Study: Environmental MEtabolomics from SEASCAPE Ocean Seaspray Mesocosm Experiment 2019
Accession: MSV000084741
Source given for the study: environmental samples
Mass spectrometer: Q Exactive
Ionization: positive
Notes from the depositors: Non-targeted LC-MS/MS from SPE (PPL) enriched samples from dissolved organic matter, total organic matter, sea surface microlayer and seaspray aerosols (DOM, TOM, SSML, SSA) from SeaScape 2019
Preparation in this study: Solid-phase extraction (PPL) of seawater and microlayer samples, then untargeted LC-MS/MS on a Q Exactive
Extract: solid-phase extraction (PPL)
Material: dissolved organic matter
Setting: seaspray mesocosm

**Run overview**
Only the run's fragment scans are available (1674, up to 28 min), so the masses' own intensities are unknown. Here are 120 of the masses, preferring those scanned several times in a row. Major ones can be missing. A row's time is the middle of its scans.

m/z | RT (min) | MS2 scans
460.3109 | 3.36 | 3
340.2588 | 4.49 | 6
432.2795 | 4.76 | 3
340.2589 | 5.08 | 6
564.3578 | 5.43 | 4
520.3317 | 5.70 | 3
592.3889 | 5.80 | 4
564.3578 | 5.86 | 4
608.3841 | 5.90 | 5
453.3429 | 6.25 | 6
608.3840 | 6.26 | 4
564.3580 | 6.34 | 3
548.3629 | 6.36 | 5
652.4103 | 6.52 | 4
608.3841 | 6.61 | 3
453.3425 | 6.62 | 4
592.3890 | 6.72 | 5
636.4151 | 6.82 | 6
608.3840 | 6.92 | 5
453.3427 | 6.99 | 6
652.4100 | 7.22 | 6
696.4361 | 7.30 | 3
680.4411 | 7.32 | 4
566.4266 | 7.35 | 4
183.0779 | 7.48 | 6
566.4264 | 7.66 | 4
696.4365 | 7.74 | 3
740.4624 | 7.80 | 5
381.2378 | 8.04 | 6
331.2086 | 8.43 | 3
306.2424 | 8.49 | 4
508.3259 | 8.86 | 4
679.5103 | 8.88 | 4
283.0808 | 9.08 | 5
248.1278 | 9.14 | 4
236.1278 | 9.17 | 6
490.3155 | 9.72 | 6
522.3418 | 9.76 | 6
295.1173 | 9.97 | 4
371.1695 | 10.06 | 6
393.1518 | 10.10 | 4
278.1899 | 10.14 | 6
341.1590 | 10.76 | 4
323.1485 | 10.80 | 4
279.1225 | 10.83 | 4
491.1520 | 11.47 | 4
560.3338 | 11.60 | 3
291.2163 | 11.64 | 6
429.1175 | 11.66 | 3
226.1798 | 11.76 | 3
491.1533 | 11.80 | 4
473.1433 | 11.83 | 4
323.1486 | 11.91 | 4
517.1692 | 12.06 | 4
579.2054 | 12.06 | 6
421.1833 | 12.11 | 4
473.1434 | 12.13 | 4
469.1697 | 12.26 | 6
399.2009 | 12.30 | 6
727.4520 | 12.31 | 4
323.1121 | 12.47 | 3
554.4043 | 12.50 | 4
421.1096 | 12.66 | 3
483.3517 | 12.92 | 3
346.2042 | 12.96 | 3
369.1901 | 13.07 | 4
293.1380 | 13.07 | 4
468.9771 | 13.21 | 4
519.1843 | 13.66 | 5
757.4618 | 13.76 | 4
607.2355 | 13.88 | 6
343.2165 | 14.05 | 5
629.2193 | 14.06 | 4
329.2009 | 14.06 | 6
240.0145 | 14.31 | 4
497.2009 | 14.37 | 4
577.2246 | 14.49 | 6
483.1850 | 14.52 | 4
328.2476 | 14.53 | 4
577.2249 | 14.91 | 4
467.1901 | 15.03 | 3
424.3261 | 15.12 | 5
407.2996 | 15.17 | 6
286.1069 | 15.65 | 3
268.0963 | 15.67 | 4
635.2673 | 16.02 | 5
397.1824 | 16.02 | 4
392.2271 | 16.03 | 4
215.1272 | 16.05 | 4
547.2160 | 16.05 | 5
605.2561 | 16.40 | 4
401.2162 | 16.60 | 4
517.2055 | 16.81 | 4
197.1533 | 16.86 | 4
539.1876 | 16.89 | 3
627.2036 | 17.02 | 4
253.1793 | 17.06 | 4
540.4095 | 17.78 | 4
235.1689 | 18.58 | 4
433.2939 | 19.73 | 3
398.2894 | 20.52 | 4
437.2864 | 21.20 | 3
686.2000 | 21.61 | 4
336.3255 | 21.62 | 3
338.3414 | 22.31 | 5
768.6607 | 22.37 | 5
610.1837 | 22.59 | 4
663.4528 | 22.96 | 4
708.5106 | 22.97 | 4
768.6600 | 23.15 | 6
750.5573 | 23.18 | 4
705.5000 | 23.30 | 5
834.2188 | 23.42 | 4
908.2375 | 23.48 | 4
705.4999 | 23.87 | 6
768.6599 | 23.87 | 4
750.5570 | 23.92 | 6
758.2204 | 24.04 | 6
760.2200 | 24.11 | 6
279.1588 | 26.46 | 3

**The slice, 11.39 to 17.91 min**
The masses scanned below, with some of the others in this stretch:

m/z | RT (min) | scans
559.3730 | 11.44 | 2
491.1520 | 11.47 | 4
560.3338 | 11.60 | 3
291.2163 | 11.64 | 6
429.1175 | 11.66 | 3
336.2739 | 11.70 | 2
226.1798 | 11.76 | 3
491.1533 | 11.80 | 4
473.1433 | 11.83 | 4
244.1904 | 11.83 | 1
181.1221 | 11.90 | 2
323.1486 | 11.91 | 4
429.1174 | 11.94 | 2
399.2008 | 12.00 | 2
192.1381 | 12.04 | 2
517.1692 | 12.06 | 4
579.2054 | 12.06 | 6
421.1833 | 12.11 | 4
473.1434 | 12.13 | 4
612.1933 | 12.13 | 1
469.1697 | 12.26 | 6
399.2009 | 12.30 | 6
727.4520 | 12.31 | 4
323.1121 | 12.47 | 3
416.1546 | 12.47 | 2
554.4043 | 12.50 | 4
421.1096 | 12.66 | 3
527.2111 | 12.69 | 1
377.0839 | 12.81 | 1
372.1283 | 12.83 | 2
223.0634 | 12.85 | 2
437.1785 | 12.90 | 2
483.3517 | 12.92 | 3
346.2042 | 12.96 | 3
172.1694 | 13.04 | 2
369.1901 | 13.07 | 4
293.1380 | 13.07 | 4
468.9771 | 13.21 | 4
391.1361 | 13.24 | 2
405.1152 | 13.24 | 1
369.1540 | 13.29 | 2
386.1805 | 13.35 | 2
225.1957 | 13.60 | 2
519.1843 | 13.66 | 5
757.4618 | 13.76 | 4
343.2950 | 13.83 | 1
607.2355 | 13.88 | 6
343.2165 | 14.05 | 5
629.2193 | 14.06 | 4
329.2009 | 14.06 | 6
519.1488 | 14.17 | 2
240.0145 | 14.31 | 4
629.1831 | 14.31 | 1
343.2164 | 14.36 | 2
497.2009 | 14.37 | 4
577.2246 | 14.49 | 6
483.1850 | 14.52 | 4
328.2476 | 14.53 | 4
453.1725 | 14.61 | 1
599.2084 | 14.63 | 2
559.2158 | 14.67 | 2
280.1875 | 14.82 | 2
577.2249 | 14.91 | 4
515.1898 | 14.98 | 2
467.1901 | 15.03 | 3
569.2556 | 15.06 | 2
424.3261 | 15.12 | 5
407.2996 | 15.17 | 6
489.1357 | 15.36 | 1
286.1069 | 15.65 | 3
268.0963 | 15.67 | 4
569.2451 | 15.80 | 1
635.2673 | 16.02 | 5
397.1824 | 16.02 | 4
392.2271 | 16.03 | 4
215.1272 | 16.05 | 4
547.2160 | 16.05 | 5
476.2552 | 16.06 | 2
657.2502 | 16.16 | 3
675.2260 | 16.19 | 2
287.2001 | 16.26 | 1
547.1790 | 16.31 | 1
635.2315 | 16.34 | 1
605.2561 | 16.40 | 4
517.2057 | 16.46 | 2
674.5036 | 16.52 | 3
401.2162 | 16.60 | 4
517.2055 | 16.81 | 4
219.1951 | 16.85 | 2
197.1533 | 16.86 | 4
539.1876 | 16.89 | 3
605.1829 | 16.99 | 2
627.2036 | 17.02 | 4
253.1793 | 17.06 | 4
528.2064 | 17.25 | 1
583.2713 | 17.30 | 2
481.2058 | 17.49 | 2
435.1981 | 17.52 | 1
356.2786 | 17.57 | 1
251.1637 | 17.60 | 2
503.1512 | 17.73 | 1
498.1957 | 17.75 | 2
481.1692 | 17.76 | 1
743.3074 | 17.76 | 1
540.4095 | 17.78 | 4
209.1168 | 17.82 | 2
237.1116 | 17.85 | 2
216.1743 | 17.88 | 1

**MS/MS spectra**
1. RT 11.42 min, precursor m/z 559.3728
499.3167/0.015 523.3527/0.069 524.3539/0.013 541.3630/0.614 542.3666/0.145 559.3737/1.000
Ion formula probably C32H51N2O6+.
Possible structures for C32H50N2O6 [M+H]+ (probability): CC1CC(C)CC(C)C(O)C(C#N)=CC=CCC(C2CCCC2C(=O)N2CCOCC2)OC(=O)CC(O)C(C)C1 (12%) | CC1(C)CC(C(CC(=O)O)NC(=O)CON=C2C=C3CCC4C(CCC5(C)C4CCC5(C)O)C3(C)CC2)CCO1 (4%) | something else (84%)
Annotated peaks: 559.3737 = C32H51N2O6+ precursor | 541.3630 = C32H49N2O5+ (loss of H2O) | 523.3527 = C32H47N2O4+ (loss of 2 H2O)

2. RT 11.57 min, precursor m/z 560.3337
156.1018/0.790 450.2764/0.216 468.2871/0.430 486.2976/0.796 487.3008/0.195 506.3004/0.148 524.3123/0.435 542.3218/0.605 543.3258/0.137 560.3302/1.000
Best formula C28H50NO8P as [M+H]+; not identified further.
Annotated peaks: 560.3302 = C28H51NO8P+ precursor | 542.3218 = C28H49NO7P+ (loss of H2O) | 524.3123 = C28H47NO6P+ (loss of 2 H2O) | 506.3004 = C28H45NO5P+ (loss of 3 H2O) | 486.2976 = C25H45NO6P+ (loss of C3H6O2) | 468.2871 = C25H43NO5P+ (loss of C3H8O3) | 450.2764 = C25H41NO4P+ | 156.1018 = C8H14NO2+

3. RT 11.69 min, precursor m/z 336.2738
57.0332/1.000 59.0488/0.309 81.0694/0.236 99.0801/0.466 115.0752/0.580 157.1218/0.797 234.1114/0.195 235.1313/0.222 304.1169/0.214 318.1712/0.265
Ion C17H38NO5+, likely [M+NH4]+ of C17H34O5; structure open. Likely class: Organooxygen compounds.
Possible structures for C17H34O5 [M+NH4]+ (probability): C=CCOCC(C)OCC(C)OCC(C)OCC(C)OCC (in silico) (9%) | C=CCOC(C)COC(C)COC(C)COC(C)COCC (in silico) (8%) | something else (83%)
Annotated peaks: 157.1218 = C9H17O2+ | 115.0752 = C6H11O2+ | 99.0801 = C6H11O+ | 81.0694 = C6H9+ | 59.0488 = C3H7O+ | 57.0332 = C3H5O+

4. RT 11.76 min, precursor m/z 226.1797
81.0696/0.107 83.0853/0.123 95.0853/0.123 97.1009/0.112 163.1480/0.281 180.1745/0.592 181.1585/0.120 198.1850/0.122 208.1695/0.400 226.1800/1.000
The ion is C13H24NO2+.
Annotated peaks: 226.1800 = C13H24NO2+ precursor | 208.1695 = C13H22NO+ (loss of H2O) | 198.1850 = C12H24NO+ (loss of CO) | 181.1585 = C12H21O+ (loss of CH3NO) | 180.1745 = C12H22N+ (loss of CH2O2) | 163.1480 = C12H19+ (loss of CH5NO2) | 97.1009 = C7H13+ (loss of C6H11NO2) | 95.0853 = C7H11+ (loss of C6H13NO2) | 83.0853 = C6H11+ (loss of C7H13NO2) | 81.0696 = C6H9+ (loss of C7H15NO2)

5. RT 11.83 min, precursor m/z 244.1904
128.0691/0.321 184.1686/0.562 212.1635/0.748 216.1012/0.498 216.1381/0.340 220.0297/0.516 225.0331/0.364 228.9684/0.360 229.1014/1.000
The ion is C13H26NO3+. A better scan would help confirm this.

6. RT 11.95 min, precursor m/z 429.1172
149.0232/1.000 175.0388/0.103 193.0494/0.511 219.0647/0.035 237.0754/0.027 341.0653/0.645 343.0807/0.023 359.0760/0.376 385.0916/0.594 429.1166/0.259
The ion is C22H21O9+. Likely class: Carboxylic acids and derivatives.
Annotated peaks: 429.1166 = C22H21O9+ precursor | 385.0916 = C20H17O8+ (loss of C2H4O) | 359.0760 = C18H15O8+ (loss of C4H6O) | 341.0653 = C18H13O7+ (loss of C4H8O2) | 193.0494 = C10H9O4+ | 175.0388 = C10H7O3+ | 149.0232 = C8H5O3+

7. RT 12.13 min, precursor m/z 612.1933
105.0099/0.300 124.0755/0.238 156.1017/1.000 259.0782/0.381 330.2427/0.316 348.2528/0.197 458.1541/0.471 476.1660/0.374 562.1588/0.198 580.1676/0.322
Losses from the precursor: CH4O to 580.1676. Low-mass fragments fit 156.1017 C8H14NO2+, 124.0755 C7H10NO+. Formula: undetermined. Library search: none.

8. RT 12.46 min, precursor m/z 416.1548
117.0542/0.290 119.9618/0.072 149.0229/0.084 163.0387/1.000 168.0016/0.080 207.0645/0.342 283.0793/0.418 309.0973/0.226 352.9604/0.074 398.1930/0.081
Ion C18H26NO10+, likely [M+NH4]+ of C18H22O10; structure open.
Annotated peaks: 207.0645 = C11H11O4+ | 163.0387 = C9H7O3+ | 149.0229 = C8H5O3+ | 117.0542 = C5H9O3+

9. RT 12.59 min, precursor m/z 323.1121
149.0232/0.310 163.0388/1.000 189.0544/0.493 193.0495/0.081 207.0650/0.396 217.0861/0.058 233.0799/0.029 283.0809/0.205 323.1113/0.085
Ion formula probably C16H19O7+.
Annotated peaks: 323.1113 = C16H19O7+ precursor | 283.0809 = C13H15O7+ (loss of C3H4) | 217.0861 = C13H13O3+ (loss of C3H6O4) | 207.0650 = C11H11O4+ (loss of C5H8O3) | 193.0495 = C10H9O4+ (loss of C6H10O3) | 189.0544 = C11H9O3+ (loss of C5H10O4) | 163.0388 = C9H7O3+ (loss of C7H12O4) | 149.0232 = C8H5O3+ (loss of C8H14O4)

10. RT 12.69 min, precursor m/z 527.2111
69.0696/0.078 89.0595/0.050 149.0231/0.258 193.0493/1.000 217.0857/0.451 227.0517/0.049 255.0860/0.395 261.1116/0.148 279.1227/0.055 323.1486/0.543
Ion formula probably C25H35O12+. This ion alone may not settle the call.
Annotated peaks: 323.1486 = C17H23O6+ | 279.1227 = C15H19O5+ | 261.1116 = C15H17O4+ | 255.0860 = C12H15O6+ | 217.0857 = C13H13O3+ | 193.0493 = C10H9O4+ | 149.0231 = C8H5O3+ | 89.0595 = C4H9O2+ | 69.0696 = C5H9+

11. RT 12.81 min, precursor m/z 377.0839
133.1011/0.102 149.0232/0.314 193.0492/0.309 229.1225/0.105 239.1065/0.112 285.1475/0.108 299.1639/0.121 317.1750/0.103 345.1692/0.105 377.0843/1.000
Ion formula probably C16H18NaO9+. A better scan would help confirm this.
Possible structures for C16H18O9 [M+Na]+ (probability): Scopolin, COc1cc2ccc(=O)oc2cc1OC1OC(CO)C(O)C(O)C1O (22%) | Magnolioside, COc1cc2oc(=O)ccc2cc1OC1OC(CO)C(O)C(O)C1O (5%) | something else (73%)
Annotated peaks: 377.0843 = C16H18NaO9+ precursor | 193.0492 = C10H9O4+ (loss of C6H9NaO5) | 149.0232 = C8H5O3+ | 133.1011 = C10H13+

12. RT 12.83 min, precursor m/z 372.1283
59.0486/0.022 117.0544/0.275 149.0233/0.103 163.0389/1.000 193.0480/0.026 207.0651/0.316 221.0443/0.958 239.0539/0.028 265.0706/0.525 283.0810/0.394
The ion is C16H22NO9+.
Annotated peaks: 283.0810 = C13H15O7+ (loss of C3H7NO2) | 265.0706 = C13H13O6+ (loss of C3H9NO3) | 221.0443 = C11H9O5+ (loss of C5H13NO4) | 207.0651 = C11H11O4+ (loss of C5H11NO5) | 163.0389 = C9H7O3+ | 149.0233 = C8H5O3+ | 117.0544 = C5H9O3+

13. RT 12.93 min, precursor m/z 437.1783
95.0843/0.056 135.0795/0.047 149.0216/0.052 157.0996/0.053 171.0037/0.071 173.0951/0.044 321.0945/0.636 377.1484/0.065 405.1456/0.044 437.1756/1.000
Ion C20H30NaO9+, likely [M+Na]+ of C20H30O9; structure open. Likely class: Benzene and substituted derivatives. A better scan would help confirm this.
Possible structures for C20H30O9 [M+Na]+ (probability): CCOCCOCCOC(=O)c1ccccc1C(=O)OCCOCCOCCO (in silico) (12%) | CCC(CO)(CO)COC(=O)c1ccccc1C(=O)OCCOCCOCCO (12%) | something else (76%)
Annotated peaks: 437.1756 = C20H30NaO9+ precursor | 321.0945 = C14H18NaO7+ (loss of C6H12O2) | 173.0951 = C12H13O+ | 135.0795 = C9H11O+ | 95.0843 = C7H11+

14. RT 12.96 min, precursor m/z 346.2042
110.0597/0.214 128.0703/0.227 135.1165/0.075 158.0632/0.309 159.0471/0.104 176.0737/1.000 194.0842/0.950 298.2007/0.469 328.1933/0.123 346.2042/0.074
Ion formula probably C17H32NO4S+.
Annotated peaks: 346.2042 = C17H32NO4S+ precursor | 328.1933 = C17H30NO3S+ (loss of H2O) | 298.2007 = C16H28NO4+ (loss of CH4S) | 194.0842 = C7H16NO3S+ (loss of C10H16O) | 176.0737 = C7H14NO2S+ (loss of C10H18O2) | 159.0471 = C7H11O2S+ (loss of C10H21NO2) | 158.0632 = C7H12NOS+ (loss of C10H20O3) | 135.1165 = C10H15+ | 128.0703 = C6H10NO2+ | 110.0597 = C6H8NO+

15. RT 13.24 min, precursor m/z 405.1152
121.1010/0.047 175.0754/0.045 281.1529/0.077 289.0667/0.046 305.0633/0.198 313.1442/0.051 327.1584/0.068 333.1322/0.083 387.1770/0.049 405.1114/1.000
Low-mass fragments fit 121.1010 C9H13+. Formula: undetermined. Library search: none.

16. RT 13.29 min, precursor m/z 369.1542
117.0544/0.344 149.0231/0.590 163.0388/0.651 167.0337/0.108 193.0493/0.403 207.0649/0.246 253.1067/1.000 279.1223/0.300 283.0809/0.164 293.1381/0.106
Ion C18H25O8+, likely [M+H]+ of C18H24O8; structure open. Likely class: Benzene and substituted derivatives.
Annotated peaks: 293.1381 = C16H21O5+ (loss of C2H4O3) | 283.0809 = C13H15O7+ (loss of C5H10O) | 279.1223 = C15H19O5+ (loss of C3H6O3) | 253.1067 = C13H17O5+ (loss of C5H8O3) | 207.0649 = C11H11O4+ (loss of C7H14O4) | 193.0493 = C10H9O4+ (loss of C8H16O4) | 167.0337 = C8H7O4+ | 163.0388 = C9H7O3+ | 149.0231 = C8H5O3+ | 117.0544 = C5H9O3+

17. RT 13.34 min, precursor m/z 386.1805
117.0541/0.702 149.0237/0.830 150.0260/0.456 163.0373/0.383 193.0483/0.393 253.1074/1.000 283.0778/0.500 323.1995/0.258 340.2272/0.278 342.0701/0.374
Elutes with scan 16, and the two masses fit one molecule, C18H24O8, as [M+H]+ there and [M+NH4]+ here. The ion is then C18H28NO8+.

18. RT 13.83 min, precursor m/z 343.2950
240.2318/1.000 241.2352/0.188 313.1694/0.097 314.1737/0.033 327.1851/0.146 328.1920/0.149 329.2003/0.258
The ion is C19H39N2O3+. Likely class: Carboxylic acids and derivatives. A better scan would help confirm this.
Annotated peaks: 240.2318 = C15H30NO+ (loss of C4H9NO2)

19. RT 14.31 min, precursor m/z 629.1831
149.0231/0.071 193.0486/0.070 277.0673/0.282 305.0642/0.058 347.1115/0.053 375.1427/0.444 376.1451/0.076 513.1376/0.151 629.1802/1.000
Ion formula probably C29H34NaO14+.
Annotated peaks: 629.1802 = C29H34NaO14+ precursor | 513.1376 = C26H25O11+ | 375.1427 = C20H23O7+ | 347.1115 = C18H19O7+ | 305.0642 = C15H13O7+ | 277.0673 = C12H14NaO6+ | 193.0486 = C10H9O4+ | 149.0231 = C8H5O3+

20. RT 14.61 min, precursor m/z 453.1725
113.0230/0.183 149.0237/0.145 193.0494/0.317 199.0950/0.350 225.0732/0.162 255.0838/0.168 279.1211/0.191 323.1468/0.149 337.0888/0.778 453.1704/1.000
Low-mass fragments fit 113.0230 C5H5O3+. Formula: undetermined. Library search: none.

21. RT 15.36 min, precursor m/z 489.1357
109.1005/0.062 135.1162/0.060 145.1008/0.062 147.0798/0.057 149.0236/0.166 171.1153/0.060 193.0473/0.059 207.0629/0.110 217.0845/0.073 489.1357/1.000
Ion formula probably C22H26NaO11+. A better scan would help confirm this.
Annotated peaks: 489.1357 = C22H26NaO11+ precursor | 217.0845 = C13H13O3+ | 207.0629 = C9H12NaO4+ | 193.0473 = C8H10NaO4+ | 149.0236 = C8H5O3+ | 147.0798 = C10H11O+ | 145.1008 = C11H13+ | 135.1162 = C10H15+ | 109.1005 = C8H13+

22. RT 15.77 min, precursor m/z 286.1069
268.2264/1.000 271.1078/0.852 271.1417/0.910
The ion is C16H16NO4+. A better scan would help confirm this.

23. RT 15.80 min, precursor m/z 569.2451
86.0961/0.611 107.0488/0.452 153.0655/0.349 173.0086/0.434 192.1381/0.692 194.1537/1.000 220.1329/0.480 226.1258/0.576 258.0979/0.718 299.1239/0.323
Ion C26H41N4O6S2+, likely [M+H]+ of C26H40N4O6S2; structure open.
Annotated peaks: 258.0979 = C12H20NOS2+ | 226.1258 = C12H20NOS+ | 220.1329 = C13H18NO2+ | 194.1537 = C12H20NO+ | 192.1381 = C12H18NO+ | 153.0655 = C7H9N2O2+ | 107.0488 = C7H7O+ | 86.0961 = C5H12N+

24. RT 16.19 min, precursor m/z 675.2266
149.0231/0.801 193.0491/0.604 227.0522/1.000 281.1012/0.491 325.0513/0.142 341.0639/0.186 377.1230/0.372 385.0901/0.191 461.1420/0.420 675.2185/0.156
Ion formula probably C31H40NaO15+. A better scan would help confirm this.
Annotated peaks: 675.2185 = C31H40NaO15+ precursor | 385.0901 = C20H17O8+ | 377.1230 = C19H21O8+ | 341.0639 = C18H13O7+ | 325.0513 = C12H14NaO9+ | 281.1012 = C14H17O6+ | 227.0522 = C8H12NaO6+ | 193.0491 = C10H9O4+ | 149.0231 = C8H5O3+

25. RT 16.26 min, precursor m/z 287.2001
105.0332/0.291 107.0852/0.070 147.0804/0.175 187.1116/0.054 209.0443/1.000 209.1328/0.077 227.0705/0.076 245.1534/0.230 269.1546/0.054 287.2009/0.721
Ion C19H27O2+, likely [M+H]+ of C19H26O2; structure open.

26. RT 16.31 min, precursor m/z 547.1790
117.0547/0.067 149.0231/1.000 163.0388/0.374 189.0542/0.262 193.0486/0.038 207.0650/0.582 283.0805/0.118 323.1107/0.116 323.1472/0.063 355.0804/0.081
Ion formula probably C27H31O12+.
Annotated peaks: 355.0804 = C19H15O7+ (loss of C8H16O5) | 323.1472 = C17H23O6+ | 283.0805 = C13H15O7+ | 207.0650 = C11H11O4+ | 189.0542 = C11H9O3+ | 163.0388 = C9H7O3+ | 149.0231 = C8H5O3+ | 117.0547 = C5H9O3+

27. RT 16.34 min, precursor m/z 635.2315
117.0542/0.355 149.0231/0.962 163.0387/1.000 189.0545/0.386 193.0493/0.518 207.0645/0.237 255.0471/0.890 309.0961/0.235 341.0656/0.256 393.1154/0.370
Ion formula probably C31H39O14+.
Annotated peaks: 341.0656 = C18H13O7+ | 309.0961 = C15H17O7+ | 207.0645 = C11H11O4+ | 193.0493 = C10H9O4+ | 189.0545 = C11H9O3+ | 163.0387 = C9H7O3+ | 149.0231 = C8H5O3+ | 117.0542 = C5H9O3+

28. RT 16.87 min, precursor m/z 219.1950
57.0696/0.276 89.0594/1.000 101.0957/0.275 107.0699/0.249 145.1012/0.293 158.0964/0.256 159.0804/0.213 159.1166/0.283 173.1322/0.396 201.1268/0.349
Ion formula probably C12H27O3+.

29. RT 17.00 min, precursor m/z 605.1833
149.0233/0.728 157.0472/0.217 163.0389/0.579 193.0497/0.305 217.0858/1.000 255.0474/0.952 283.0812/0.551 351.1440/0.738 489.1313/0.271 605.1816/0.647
Formula: undetermined. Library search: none.

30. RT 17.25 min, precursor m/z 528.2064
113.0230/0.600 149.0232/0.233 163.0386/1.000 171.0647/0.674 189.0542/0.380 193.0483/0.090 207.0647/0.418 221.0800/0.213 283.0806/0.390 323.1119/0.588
Ion formula probably C24H34NO12+.
Annotated peaks: 323.1119 = C16H19O7+ | 283.0806 = C13H15O7+ | 221.0800 = C12H13O4+ | 207.0647 = C11H11O4+ | 193.0483 = C10H9O4+ | 189.0542 = C11H9O3+ | 171.0647 = C8H11O4+ | 163.0386 = C9H7O3+ | 149.0232 = C8H5O3+ | 113.0230 = C5H5O3+

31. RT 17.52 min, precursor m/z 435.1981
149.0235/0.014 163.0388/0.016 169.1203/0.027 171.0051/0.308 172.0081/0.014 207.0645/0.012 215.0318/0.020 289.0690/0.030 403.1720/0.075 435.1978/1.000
Ion C21H32NaO8+, likely [M+Na]+ of C21H32O8; structure open. Likely class: Benzene and substituted derivatives.
Annotated peaks: 435.1978 = C21H32NaO8+ precursor | 403.1720 = C20H28NaO7+ (loss of CH4O) | 215.0318 = C10H8NaO4+ | 169.1203 = C8H18NaO2+ | 163.0388 = C9H7O3+ | 149.0235 = C8H5O3+

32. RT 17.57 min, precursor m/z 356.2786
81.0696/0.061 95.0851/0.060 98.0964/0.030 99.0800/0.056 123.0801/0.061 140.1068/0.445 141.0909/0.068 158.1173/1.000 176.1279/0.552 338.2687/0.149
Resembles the [M+H]+ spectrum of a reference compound (CC(C)CC1NC(=O)CCCCCCCC(C)OC(=O)CC1O, m/z 328.2482); the precursor differs by +C2H4. Formula C20H37NO4, [M+H]+. Treat the relationship as a lead only.
Annotated peaks: 338.2687 = C20H36NO3+ (loss of H2O) | 176.1279 = C8H18NO3+ (loss of C12H20O) | 158.1173 = C8H16NO2+ (loss of C12H22O2) | 140.1068 = C8H14NO+ | 123.0801 = C8H11O+

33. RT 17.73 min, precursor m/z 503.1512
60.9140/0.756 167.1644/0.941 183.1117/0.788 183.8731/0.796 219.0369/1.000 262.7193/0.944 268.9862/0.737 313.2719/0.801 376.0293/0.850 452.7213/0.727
The ion is C23H28NaO11+. This ion alone may not settle the call.

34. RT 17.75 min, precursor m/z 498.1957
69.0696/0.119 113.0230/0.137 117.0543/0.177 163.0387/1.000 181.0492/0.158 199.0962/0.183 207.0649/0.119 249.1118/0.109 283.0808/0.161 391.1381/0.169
Ion C23H32NO11+, likely [M+NH4]+ of C23H28O11; structure open.
Annotated peaks: 391.1381 = C20H23O8+ (loss of C3H9NO3) | 283.0808 = C13H15O7+ | 249.1118 = C14H17O4+ | 207.0649 = C11H11O4+ | 199.0962 = C10H15O4+ | 181.0492 = C9H9O4+ | 163.0387 = C9H7O3+ | 117.0543 = C5H9O3+ | 113.0230 = C5H5O3+ | 69.0696 = C5H9+

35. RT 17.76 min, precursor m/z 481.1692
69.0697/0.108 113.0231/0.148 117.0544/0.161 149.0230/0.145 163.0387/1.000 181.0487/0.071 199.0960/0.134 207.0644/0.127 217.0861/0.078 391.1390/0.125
Elutes with scan 34, and together they fit one molecule, C23H28O11, as [M+NH4]+ there and [M+H]+ here. So this ion is probably C23H29O11+.
Annotated peaks: 217.0861 = C13H13O3+ | 207.0644 = C11H11O4+ | 199.0960 = C10H15O4+ | 181.0487 = C9H9O4+ | 163.0387 = C9H7O3+ | 149.0230 = C8H5O3+ | 117.0544 = C5H9O3+ | 113.0231 = C5H5O3+ | 69.0697 = C5H9+

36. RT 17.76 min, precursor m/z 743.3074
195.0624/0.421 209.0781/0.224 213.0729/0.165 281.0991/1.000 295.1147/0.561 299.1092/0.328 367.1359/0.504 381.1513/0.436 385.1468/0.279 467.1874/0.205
Ion C33H52NaO17+, likely [M+Na]+ of C33H52O17; structure open. Likely class: Carboxylic acids and derivatives.
Possible structures for C33H52O17 [M+Na]+ (probability): COC(=O)CC(C)OC(=O)CC(C)OC(=O)CC(C)OC(=O)CC(C)OC(=O)CC(C)OC(=O)CC(C)OC(=O)CC(C)OC(=O)CC(C)O (in silico) (16%) | something else (84%)
Annotated peaks: 467.1874 = C21H32NaO10+ | 385.1468 = C16H26NaO9+ | 381.1513 = C17H26NaO8+ | 367.1359 = C16H24NaO8+ | 299.1092 = C12H20NaO7+ | 295.1147 = C13H20NaO6+ | 281.0991 = C12H18NaO6+ | 213.0729 = C8H14NaO5+ | 209.0781 = C9H14NaO4+ | 195.0624 = C8H12NaO4+

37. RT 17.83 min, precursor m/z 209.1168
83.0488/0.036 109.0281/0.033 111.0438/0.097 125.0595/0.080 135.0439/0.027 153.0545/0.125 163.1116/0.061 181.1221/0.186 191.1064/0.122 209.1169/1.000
The ion is C12H17O3+.
Annotated peaks: 209.1169 = C12H17O3+ precursor | 191.1064 = C12H15O2+ (loss of H2O) | 181.1221 = C11H17O2+ (loss of CO) | 163.1116 = C11H15O+ (loss of CH2O2) | 153.0545 = C8H9O3+ (loss of C4H8) | 135.0439 = C8H7O2+ (loss of C4H10O) | 125.0595 = C7H9O2+ (loss of C5H8O) | 111.0438 = C6H7O2+ (loss of C6H10O) | 109.0281 = C6H5O2+ (loss of C6H12O) | 83.0488 = C5H7O+ (loss of C7H10O2)

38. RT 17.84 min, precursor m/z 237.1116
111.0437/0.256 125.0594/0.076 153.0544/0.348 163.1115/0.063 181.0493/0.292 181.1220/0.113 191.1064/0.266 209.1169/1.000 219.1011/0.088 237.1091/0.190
The ion is C13H17O4+.
Annotated peaks: 237.1091 = C13H17O4+ precursor | 219.1011 = C13H15O3+ (loss of H2O) | 209.1169 = C12H17O3+ (loss of CO) | 191.1064 = C12H15O2+ (loss of CH2O2) | 181.1220 = C11H17O2+ (loss of C2O2) | 181.0493 = C9H9O4+ (loss of C4H8) | 163.1115 = C11H15O+ (loss of C2H2O3) | 153.0544 = C8H9O3+ (loss of C5H8O) | 125.0594 = C7H9O2+ (loss of C6H8O2) | 111.0437 = C6H7O2+ (loss of C7H10O2)

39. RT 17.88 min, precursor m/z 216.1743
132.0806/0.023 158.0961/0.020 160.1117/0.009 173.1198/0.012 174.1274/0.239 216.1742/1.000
The ion is C15H22N+.
Annotated peaks: 216.1742 = C15H22N+ precursor | 174.1274 = C12H16N+ (loss of C3H6) | 158.0961 = C11H12N+ (loss of C4H10) | 132.0806 = C9H10N+ (loss of C6H12)

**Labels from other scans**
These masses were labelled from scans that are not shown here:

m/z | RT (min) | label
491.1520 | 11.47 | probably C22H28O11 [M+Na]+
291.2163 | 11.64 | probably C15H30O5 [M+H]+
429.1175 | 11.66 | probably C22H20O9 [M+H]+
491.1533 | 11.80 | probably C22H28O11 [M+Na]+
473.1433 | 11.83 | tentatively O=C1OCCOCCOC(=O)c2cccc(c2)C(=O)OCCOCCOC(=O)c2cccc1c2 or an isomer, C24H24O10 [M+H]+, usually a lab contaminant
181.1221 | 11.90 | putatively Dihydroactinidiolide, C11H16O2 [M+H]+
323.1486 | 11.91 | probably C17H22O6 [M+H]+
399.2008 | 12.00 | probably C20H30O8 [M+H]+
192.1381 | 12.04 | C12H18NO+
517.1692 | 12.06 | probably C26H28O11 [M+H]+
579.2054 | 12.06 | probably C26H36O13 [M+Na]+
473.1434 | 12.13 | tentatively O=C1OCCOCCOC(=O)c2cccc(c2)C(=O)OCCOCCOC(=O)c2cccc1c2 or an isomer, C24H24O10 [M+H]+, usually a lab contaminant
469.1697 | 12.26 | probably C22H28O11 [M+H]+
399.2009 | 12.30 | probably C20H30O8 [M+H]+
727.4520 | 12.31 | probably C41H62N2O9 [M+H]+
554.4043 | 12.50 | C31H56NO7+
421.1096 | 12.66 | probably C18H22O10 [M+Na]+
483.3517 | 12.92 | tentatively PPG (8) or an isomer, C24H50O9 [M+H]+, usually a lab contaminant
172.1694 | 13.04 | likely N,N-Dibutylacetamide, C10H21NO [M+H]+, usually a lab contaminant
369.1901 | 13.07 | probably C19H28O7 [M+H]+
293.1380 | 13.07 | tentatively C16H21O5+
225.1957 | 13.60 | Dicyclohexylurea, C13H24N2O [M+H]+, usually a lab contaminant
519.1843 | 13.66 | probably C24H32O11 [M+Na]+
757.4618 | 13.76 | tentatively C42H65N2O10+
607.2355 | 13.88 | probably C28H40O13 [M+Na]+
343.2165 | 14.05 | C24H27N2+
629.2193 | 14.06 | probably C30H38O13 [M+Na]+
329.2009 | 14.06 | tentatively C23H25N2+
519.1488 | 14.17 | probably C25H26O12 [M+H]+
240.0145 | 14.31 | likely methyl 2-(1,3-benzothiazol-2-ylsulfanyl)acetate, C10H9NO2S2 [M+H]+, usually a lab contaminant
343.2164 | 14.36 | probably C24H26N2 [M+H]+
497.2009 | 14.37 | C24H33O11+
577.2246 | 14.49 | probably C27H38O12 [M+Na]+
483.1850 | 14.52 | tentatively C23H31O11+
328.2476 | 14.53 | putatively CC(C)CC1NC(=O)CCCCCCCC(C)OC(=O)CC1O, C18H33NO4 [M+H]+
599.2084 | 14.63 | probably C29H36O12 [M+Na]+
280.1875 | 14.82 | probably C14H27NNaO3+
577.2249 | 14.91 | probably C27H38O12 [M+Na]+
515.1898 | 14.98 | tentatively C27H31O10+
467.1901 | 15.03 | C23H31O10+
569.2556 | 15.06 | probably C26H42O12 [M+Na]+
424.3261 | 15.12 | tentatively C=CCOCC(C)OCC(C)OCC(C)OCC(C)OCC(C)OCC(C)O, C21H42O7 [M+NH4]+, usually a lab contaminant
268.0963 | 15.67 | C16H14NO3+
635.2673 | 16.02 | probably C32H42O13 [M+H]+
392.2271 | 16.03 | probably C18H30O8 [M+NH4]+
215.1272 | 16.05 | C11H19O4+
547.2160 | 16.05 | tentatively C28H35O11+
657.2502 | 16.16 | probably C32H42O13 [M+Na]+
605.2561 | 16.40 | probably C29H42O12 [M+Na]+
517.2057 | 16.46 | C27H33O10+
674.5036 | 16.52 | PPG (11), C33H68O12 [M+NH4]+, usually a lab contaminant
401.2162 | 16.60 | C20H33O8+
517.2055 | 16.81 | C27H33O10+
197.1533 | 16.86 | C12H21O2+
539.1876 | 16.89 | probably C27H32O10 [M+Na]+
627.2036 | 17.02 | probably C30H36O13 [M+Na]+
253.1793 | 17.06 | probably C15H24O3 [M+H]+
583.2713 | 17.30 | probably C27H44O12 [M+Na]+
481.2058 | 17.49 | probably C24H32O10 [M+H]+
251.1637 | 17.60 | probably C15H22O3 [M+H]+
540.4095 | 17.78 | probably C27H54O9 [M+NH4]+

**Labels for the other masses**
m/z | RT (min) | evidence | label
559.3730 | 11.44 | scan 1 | tentatively C32H51N2O6+
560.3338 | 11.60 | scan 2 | probably C28H50NO8P [M+H]+
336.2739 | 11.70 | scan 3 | probably C17H34O5 [M+NH4]+
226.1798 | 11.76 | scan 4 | C13H24NO2+
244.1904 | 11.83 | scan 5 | probably C13H26NO3+
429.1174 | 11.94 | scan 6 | C22H21O9+
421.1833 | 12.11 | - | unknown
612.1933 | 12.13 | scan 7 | unknown
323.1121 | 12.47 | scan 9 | tentatively C16H19O7+
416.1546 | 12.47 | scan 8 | probably C18H22O10 [M+NH4]+
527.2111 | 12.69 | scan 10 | tentatively C25H35O12+
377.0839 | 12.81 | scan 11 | tentatively C16H18NaO9+
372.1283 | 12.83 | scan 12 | C16H22NO9+
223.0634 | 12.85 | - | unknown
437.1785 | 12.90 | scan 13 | probably C20H30O9 [M+Na]+
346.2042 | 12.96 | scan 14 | tentatively C17H32NO4S+
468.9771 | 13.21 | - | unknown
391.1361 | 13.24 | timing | probably [M+Na]+ of the molecule that gives 369.1540 (C18H24O8)
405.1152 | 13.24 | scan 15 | unknown
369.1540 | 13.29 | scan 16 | probably C18H24O8 [M+H]+
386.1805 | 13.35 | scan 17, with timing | probably [M+NH4]+ of the molecule that gives 369.1540 (C18H24O8)
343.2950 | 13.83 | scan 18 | probably C19H39N2O3+
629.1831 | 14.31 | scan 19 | tentatively C29H34NaO14+
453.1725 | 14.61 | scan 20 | unknown
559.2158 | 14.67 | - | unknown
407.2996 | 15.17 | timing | probably [M+H]+ of the molecule that gives 424.3261 (tentatively C=CCOCC(C)OCC(C)OCC(C)OCC(C)OCC(C)OCC(C)O), usually a lab contaminant
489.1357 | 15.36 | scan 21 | tentatively C22H26NaO11+
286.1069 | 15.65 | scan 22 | probably C16H16NO4+
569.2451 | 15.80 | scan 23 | probably C26H40N4O6S2 [M+H]+
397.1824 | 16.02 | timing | probably [M+Na]+ of the molecule that gives 392.2271 (C18H30O8)
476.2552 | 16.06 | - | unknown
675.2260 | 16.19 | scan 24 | tentatively C31H40NaO15+
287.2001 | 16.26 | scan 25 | probably C19H26O2 [M+H]+
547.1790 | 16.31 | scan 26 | tentatively C27H31O12+
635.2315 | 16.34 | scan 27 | tentatively C31H39O14+
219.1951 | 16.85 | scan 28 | tentatively C12H27O3+
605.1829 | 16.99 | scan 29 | unknown
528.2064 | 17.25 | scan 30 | tentatively C24H34NO12+
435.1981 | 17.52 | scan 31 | probably C21H32O8 [M+Na]+
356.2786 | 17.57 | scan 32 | probably C20H37NO4 [M+H]+
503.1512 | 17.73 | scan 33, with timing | probably [M+Na]+ of the molecule that gives 498.1957 (C23H28O11)
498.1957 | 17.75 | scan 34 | probably C23H28O11 [M+NH4]+
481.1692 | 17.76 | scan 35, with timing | probably [M+H]+ of the molecule that gives 498.1957 (C23H28O11)
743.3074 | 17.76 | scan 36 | probably C33H52O17 [M+Na]+
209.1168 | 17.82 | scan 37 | C12H17O3+
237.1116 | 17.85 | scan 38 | C13H17O4+
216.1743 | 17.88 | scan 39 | C15H22N+

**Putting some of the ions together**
- At 13.29 min, 3 masses probably come from one molecule, C18H24O8: 369.1540 [M+H]+, 391.1361 [M+Na]+ and 386.1805 [M+NH4]+.
- At 15.12 min, 2 masses probably come from one molecule, tentatively C=CCOCC(C)OCC(C)OCC(C)OCC(C)OCC(C)OCC(C)O (C21H42O7), usually a lab contaminant: 424.3261 [M+NH4]+ and 407.2996 [M+H]+.
- At 16.03 min, 2 masses probably come from one molecule, C18H30O8: 392.2271 [M+NH4]+ and 397.1824 [M+Na]+.
- At 17.75 min, 3 masses probably come from one molecule, C23H28O11: 498.1957 [M+NH4]+, 481.1692 [M+H]+ and 503.1512 [M+Na]+.